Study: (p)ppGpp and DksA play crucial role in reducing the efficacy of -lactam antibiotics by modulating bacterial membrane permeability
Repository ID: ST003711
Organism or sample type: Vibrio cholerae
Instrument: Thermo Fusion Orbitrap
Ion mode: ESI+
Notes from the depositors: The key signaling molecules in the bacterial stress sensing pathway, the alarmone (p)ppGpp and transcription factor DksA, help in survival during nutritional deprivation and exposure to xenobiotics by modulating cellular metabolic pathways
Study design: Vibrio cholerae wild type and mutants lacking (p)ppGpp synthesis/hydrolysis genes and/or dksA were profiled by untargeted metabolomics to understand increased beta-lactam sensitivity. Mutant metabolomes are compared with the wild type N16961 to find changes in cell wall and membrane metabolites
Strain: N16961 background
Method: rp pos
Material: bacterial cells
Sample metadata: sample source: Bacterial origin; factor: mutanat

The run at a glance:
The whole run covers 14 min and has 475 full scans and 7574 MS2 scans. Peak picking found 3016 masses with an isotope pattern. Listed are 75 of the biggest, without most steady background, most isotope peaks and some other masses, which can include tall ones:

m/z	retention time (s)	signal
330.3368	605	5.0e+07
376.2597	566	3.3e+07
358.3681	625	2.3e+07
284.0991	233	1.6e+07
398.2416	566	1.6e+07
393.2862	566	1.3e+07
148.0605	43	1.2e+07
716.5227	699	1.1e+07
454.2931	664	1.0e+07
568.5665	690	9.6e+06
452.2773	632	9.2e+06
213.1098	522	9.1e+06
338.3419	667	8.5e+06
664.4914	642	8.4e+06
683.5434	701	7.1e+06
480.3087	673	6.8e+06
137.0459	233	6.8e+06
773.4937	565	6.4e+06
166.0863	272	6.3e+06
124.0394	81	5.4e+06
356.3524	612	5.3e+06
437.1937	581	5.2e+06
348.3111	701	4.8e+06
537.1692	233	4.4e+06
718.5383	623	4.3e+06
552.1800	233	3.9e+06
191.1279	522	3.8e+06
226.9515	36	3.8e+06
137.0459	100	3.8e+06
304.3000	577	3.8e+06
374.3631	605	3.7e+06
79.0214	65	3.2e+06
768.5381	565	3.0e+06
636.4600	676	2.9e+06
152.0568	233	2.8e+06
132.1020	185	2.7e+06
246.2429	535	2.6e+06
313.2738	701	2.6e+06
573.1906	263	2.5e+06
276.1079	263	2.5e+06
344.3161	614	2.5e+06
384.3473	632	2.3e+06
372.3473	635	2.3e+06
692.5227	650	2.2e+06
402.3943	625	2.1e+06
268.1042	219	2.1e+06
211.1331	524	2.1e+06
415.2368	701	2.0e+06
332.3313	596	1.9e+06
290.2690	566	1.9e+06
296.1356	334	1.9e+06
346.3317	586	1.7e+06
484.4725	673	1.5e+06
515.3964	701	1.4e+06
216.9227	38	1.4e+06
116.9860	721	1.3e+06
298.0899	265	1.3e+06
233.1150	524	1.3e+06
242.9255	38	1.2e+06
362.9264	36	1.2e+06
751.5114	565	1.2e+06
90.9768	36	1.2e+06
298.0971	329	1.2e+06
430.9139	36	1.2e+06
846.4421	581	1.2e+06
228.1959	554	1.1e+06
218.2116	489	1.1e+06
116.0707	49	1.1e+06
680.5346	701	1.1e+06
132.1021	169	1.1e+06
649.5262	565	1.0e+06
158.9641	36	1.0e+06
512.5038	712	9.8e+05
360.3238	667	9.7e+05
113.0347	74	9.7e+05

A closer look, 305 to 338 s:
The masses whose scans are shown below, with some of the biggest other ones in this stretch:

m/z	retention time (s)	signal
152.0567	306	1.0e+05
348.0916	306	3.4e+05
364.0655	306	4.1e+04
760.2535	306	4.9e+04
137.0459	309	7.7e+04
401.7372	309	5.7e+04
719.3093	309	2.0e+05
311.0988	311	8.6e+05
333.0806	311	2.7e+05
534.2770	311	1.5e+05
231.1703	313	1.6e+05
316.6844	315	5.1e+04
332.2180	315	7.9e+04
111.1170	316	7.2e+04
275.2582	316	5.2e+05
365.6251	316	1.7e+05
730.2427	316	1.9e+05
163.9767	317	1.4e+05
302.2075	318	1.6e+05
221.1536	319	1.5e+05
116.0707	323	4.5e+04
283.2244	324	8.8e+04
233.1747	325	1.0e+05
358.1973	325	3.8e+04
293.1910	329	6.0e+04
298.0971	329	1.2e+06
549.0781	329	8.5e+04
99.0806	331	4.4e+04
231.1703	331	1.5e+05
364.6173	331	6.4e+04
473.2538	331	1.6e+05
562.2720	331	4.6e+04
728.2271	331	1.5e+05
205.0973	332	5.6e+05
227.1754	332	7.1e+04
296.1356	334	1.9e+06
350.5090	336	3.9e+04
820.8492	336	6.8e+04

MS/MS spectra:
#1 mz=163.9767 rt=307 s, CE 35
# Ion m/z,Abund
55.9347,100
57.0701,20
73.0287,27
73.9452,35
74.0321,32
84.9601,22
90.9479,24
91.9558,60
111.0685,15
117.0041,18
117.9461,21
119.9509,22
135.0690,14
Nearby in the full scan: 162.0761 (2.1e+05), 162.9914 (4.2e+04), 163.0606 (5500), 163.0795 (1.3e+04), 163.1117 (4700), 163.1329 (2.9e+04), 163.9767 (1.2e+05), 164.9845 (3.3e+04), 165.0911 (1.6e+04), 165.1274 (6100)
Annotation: Likely inorganic or metal-containing ion. Estimated probability 0.80.

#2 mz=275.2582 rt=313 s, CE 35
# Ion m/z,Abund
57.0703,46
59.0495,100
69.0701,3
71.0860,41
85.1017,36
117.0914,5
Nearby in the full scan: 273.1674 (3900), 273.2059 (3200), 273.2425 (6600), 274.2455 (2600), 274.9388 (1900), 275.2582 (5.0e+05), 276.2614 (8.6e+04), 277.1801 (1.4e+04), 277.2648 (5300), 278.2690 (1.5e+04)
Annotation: Ion C16H35O3+, likely [M+H]+ of C16H34O3; structure open. Estimated probability 0.99.
Peak assignments:
117.0914: C6H13O2+ loss of C10H22O
85.1017: C6H13+ loss of C10H22O3
71.0860: C5H11+
59.0495: C3H7O+
57.0703: C4H9+
Structure candidates for C16H34O3 [M+H]+, most likely first:
11% 1-(1-decoxypropan-2-yloxy)propan-2-ol, CCCCCCCCCCOCC(C)OCC(C)O
8% CC(C)CCCC(C)CCOCC(C)OCC(C)O (in silico)
81% other

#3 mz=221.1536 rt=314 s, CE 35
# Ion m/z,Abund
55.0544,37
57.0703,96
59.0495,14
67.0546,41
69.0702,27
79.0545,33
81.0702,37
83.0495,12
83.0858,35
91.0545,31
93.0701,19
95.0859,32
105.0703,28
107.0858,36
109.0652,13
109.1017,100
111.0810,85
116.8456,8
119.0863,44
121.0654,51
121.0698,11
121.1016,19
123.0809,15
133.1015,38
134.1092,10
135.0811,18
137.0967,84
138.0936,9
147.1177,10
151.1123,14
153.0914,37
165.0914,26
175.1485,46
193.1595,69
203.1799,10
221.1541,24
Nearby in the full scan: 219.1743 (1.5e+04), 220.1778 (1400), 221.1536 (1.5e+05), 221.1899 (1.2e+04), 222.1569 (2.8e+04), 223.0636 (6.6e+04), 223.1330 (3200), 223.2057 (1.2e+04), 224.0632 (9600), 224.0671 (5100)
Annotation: Ion formula C14H21O2+; adduct and structure open. Estimated probability 1.00.
Peak assignments:
221.1541: precursor
193.1595: C13H21O+ loss of CO
175.1485: C13H19+ loss of CH2O2
165.0914: C10H13O2+ loss of C4H8
153.0914: C9H13O2+ loss of C5H8
151.1123: C10H15O+ loss of C4H6O
147.1177: C11H15+ loss of C3H6O2
137.0967: C9H13O+ loss of C5H8O
135.0811: C9H11O+ loss of C5H10O
133.1015: C10H13+ loss of C4H8O2
123.0809: C8H11O+ loss of C6H10O
121.1016: C9H13+ loss of C5H8O2
121.0654: C8H9O+ loss of C6H12O
119.0863: C9H11+ loss of C5H10O2
111.0810: C7H11O+ loss of C7H10O
109.1017: C8H13+ loss of C6H8O2
109.0652: C7H9O+ loss of C7H12O
107.0858: C8H11+ loss of C6H10O2
105.0703: C8H9+ loss of C6H12O2
95.0859: C7H11+ loss of C7H10O2
93.0701: C7H9+ loss of C7H12O2
91.0545: C7H7+ loss of C7H14O2
83.0858: C6H11+ loss of C8H10O2
83.0495: C5H7O+ loss of C9H14O
81.0702: C6H9+ loss of C8H12O2
79.0545: C6H7+ loss of C8H14O2
69.0702: C5H9+ loss of C9H12O2
67.0546: C5H7+ loss of C9H14O2
59.0495: C3H7O+ loss of C11H14O
57.0703: C4H9+ loss of C10H12O2
55.0544: C4H7+ loss of C10H14O2

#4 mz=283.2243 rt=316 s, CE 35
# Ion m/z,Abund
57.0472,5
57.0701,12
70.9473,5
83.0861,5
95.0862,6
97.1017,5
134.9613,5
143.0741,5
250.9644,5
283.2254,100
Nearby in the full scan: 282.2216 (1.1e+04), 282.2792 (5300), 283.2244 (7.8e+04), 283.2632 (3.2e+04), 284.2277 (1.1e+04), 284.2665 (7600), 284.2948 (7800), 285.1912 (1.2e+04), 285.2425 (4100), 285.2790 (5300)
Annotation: Ion C15H32NaO3+, likely [M+Na]+ of C15H32O3; structure open. Estimated probability 0.90. Likely class: Organooxygen compounds. Another ion of the same compound would help confirm this.
Peak assignments:
283.2254: precursor
97.1017: C7H13+
95.0862: C7H11+
83.0861: C6H11+
57.0701: C4H9+

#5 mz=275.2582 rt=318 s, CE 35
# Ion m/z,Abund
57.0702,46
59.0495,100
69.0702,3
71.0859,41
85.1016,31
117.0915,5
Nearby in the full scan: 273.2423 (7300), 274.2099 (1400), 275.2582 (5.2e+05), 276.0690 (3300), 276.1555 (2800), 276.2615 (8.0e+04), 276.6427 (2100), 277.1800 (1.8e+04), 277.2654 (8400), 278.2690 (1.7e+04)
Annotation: Ion C16H35O3+, likely [M+H]+ of C16H34O3; structure open. Estimated probability 0.99.
Peak assignments:
117.0915: C6H13O2+ loss of C10H22O
85.1016: C6H13+ loss of C10H22O3
71.0859: C5H11+
59.0495: C3H7O+
57.0702: C4H9+
Structure candidates for C16H34O3 [M+H]+, most likely first:
11% 1-(1-decoxypropan-2-yloxy)propan-2-ol, CCCCCCCCCCOCC(C)OCC(C)O
8% CC(C)CCCC(C)CCOCC(C)OCC(C)O (in silico)
81% other

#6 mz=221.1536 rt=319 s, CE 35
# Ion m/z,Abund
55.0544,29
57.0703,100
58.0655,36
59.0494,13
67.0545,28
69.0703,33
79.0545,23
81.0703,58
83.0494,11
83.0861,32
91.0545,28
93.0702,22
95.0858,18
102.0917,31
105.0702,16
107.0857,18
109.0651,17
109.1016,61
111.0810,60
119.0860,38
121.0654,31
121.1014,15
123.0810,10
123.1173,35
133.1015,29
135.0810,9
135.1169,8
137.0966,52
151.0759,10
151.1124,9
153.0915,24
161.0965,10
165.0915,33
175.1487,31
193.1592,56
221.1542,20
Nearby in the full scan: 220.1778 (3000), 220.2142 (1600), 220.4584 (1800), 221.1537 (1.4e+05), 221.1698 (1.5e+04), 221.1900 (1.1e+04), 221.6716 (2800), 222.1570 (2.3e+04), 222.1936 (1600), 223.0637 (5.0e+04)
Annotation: Ion formula C14H21O2+; adduct and structure open. Estimated probability 1.00.
Peak assignments:
221.1542: precursor
193.1592: C13H21O+ loss of CO
175.1487: C13H19+ loss of CH2O2
165.0915: C10H13O2+ loss of C4H8
161.0965: C11H13O+ loss of C3H8O
153.0915: C9H13O2+ loss of C5H8
151.1124: C10H15O+ loss of C4H6O
151.0759: C9H11O2+ loss of C5H10
137.0966: C9H13O+ loss of C5H8O
135.1169: C10H15+ loss of C4H6O2
135.0810: C9H11O+ loss of C5H10O
133.1015: C10H13+ loss of C4H8O2
123.1173: C9H15+ loss of C5H6O2
123.0810: C8H11O+ loss of C6H10O
121.1014: C9H13+ loss of C5H8O2
121.0654: C8H9O+ loss of C6H12O
119.0860: C9H11+ loss of C5H10O2
111.0810: C7H11O+ loss of C7H10O
109.1016: C8H13+ loss of C6H8O2
109.0651: C7H9O+ loss of C7H12O
107.0857: C8H11+ loss of C6H10O2
105.0702: C8H9+ loss of C6H12O2
95.0858: C7H11+ loss of C7H10O2
93.0702: C7H9+ loss of C7H12O2
91.0545: C7H7+ loss of C7H14O2
83.0861: C6H11+ loss of C8H10O2
83.0494: C5H7O+ loss of C9H14O
81.0703: C6H9+ loss of C8H12O2
79.0545: C6H7+ loss of C8H14O2
69.0703: C5H9+ loss of C9H12O2
67.0545: C5H7+ loss of C9H14O2
59.0494: C3H7O+ loss of C11H14O
57.0703: C4H9+ loss of C10H12O2
55.0544: C4H7+ loss of C10H14O2

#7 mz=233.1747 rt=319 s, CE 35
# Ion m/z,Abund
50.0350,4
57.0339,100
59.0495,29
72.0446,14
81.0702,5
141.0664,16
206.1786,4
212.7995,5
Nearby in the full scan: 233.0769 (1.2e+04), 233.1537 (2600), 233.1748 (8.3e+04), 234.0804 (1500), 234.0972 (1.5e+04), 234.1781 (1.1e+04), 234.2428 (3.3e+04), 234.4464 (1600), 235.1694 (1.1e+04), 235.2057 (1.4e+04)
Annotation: Ion formula C12H25O4+; adduct and structure open. Estimated probability 0.92.
Peak assignments:
81.0702: C6H9+
59.0495: C3H7O+ loss of C9H18O3
57.0339: C3H5O+ loss of C9H20O3

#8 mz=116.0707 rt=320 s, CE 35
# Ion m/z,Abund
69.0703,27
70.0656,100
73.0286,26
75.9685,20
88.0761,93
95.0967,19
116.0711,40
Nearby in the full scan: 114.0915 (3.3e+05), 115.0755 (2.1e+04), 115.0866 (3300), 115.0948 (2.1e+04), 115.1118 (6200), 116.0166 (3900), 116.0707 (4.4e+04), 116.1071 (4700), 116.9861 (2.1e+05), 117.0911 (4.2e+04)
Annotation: Ion formula C5H10NO2+; adduct and structure open. Estimated probability 0.99.
Peak assignments:
116.0711: precursor
88.0761: C4H10NO+ loss of CO
73.0286: C3H5O2+ loss of C2H5N
70.0656: C4H8N+ loss of CH2O2

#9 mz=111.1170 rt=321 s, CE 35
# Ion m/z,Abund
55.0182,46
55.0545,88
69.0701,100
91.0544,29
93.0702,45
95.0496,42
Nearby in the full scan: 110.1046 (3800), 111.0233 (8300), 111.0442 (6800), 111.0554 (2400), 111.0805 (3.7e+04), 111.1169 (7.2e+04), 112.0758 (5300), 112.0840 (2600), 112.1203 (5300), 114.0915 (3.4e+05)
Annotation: Ion formula C8H15+; adduct and structure open. Estimated probability 1.00.
Peak assignments:
69.0701: C5H9+ loss of C3H6
55.0545: C4H7+ loss of C4H8

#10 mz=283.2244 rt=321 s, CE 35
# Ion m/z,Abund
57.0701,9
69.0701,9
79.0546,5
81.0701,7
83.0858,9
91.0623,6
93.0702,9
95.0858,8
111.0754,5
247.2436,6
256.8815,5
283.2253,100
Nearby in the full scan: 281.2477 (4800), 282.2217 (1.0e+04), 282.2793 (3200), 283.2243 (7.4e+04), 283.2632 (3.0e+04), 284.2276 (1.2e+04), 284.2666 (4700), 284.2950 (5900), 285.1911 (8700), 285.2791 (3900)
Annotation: Ion C15H32NaO3+, likely [M+Na]+ of C15H32O3; structure open. Estimated probability 0.90. Likely class: Organooxygen compounds. Another ion of the same compound would help confirm this.
Peak assignments:
283.2253: precursor
95.0858: C7H11+
93.0702: C7H9+
83.0858: C6H11+
81.0701: C6H9+
79.0546: C6H7+
69.0701: C5H9+
57.0701: C4H9+

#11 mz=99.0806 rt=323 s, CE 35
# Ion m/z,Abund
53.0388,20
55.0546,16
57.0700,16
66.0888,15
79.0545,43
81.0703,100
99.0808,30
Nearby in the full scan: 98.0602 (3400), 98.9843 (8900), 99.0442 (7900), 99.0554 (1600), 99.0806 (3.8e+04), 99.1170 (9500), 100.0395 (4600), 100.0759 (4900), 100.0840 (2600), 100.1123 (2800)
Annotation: Ion C6H11O+, likely [M+H]+ of C6H10O; structure open. Estimated probability 0.96.
Peak assignments:
99.0808: precursor
81.0703: C6H9+ loss of H2O
57.0700: C4H9+ loss of C2H2O
55.0546: C4H7+ loss of C2H4O
53.0388: C4H5+ loss of C2H6O
Structure candidates for C6H10O [M+H]+, most likely first:
17% Methylpentynol, C#CC(C)(O)CC
6% Cyclohexanone, O=C1CCCCC1
5% 1-cyclobutylethanone, CC(=O)C1CCC1
72% other

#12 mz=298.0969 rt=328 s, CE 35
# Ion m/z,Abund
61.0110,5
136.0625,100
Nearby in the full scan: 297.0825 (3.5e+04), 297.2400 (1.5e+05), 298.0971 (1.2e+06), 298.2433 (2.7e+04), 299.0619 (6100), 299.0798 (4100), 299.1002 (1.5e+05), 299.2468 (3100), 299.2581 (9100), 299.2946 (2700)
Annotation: [M+H]+, C11H15N5O3S, n1cnc2c(ncn2C2OC(CSC)C(O)C2O)c1N, 5'-methylthioadenosine [level 2] Isomers are not excluded. (Nucleosides, nucleotides, and analogues / 5-deoxyribonucleosides).
Peak assignments:
136.0625: C5H6N5+ protonated adenine
61.0110: C2H5S+

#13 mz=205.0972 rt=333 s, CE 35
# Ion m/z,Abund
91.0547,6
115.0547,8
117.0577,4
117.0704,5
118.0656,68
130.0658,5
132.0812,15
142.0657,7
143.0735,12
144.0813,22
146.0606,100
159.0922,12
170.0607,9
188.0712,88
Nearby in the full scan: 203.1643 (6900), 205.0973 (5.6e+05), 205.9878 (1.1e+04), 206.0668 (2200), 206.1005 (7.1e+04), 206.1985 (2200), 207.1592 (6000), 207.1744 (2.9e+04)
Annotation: [M+H]+, C11H12N2O2, NC(Cc1c[nH]c2ccccc12)C(=O)O, Tryptophan [level 2]. (Organoheterocyclic compounds / Indoles and derivatives).
Peak assignments:
188.0712: C11H10NO2+ loss of NH3
170.0607: C11H8NO+ loss of H2O + NH3
159.0922: C10H11N2+ tryptophan immonium
146.0606: C9H8NO+ loss of C2H5NO
144.0813: C10H10N+ loss of CH3NO2
143.0735: C10H9N+•
142.0657: C10H8N+ loss of CH5NO2
132.0812: C9H10N+ (piece *Cc1c[nH]c2ccccc12)
130.0658: C9H8N+ indolylmethyl (quinolinium)
118.0656: C8H8N+ (piece *c1c[nH]c2ccccc12)
117.0704: C9H9+ loss of C2H4N2O2
115.0547: C9H7+ loss of C2H6N2O2
91.0547: C7H7+ loss of C4H6N2O2

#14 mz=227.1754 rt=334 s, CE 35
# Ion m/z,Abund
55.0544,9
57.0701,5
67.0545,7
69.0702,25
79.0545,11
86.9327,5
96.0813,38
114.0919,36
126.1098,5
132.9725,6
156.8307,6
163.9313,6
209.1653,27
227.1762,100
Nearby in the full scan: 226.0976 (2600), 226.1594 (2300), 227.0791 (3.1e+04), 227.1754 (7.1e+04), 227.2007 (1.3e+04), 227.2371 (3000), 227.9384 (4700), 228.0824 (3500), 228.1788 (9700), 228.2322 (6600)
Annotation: Ion formula C12H23N2O2+; adduct and structure open. Estimated probability 0.99.
Peak assignments:
227.1762: precursor
209.1653: C12H21N2O+ loss of H2O
114.0919: C6H12NO+ loss of C6H11NO
96.0813: C6H10N+ loss of C6H13NO2
79.0545: C6H7+ loss of C6H16N2O2
69.0702: C5H9+ loss of C7H14N2O2
67.0545: C5H7+ loss of C7H16N2O2
57.0701: C4H9+ loss of C8H14N2O2
55.0544: C4H7+ loss of C8H16N2O2

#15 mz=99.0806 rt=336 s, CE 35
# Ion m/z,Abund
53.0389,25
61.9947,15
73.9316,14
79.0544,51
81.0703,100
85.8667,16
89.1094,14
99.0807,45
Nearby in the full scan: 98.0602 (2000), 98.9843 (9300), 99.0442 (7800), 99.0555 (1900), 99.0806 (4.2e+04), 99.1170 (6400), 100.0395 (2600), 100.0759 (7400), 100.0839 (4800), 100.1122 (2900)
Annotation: Ion formula C6H11O+; adduct and structure open. Estimated probability 1.00.
Peak assignments:
99.0807: precursor
81.0703: C6H9+ loss of H2O
53.0389: C4H5+ loss of C2H6O
Structure candidates, most likely first:
16% Cyclohexane-1,2-diol, OC1CCCCC1O as [M+H-H2O]+
13% Cyclohexanone, O=C1CCCCC1 as [M+H]+
4% 5-Hexene-2-one, C=CCCC(C)=O as [M+H]+
67% other

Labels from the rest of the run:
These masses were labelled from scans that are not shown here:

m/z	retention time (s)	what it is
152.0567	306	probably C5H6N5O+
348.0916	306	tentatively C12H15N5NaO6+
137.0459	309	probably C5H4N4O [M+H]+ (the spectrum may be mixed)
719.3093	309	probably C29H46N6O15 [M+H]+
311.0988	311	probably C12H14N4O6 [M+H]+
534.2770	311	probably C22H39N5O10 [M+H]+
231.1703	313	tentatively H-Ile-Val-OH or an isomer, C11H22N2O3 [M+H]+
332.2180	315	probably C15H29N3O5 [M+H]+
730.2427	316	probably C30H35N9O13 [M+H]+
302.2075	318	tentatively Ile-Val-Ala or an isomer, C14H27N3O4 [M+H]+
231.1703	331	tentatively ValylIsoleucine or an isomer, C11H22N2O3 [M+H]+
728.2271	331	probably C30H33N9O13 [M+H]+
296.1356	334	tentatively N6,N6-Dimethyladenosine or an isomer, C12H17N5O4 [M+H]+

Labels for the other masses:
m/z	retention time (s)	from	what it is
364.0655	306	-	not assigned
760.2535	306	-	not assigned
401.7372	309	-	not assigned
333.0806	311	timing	probably [M+Na]+ of the molecule that gives 311.0988 (C12H14N4O6)
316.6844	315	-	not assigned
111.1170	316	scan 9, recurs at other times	C8H15+ (perhaps background, or a peak's tail)
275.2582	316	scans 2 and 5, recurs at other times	probably C16H34O3 [M+H]+ (perhaps background, or a peak's tail)
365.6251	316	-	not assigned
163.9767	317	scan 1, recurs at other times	probably an inorganic or metal-containing ion (perhaps background, or a peak's tail)
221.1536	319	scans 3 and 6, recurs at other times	C14H21O2+ (perhaps background, or a peak's tail)
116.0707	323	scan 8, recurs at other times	C5H10NO2+ (perhaps background, or a peak's tail)
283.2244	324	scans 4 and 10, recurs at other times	probably C15H32O3 [M+Na]+ (perhaps background, or a peak's tail)
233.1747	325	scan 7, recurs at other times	C12H25O4+ (perhaps background, or a peak's tail)
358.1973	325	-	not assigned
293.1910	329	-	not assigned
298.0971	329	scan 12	putatively 5'-methylthioadenosine, C11H15N5O3S [M+H]+
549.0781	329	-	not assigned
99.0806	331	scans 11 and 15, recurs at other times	probably C6H10O [M+H]+ (perhaps background, or a peak's tail)
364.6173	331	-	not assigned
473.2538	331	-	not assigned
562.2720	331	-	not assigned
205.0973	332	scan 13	putatively Tryptophan, C11H12N2O2 [M+H]+
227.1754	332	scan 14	C12H23N2O2+
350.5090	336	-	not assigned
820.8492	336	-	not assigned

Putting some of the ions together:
- At 311 s, 2 masses probably come from one molecule, C12H14N4O6: 311.0988 [M+H]+ and 333.0806 [M+Na]+.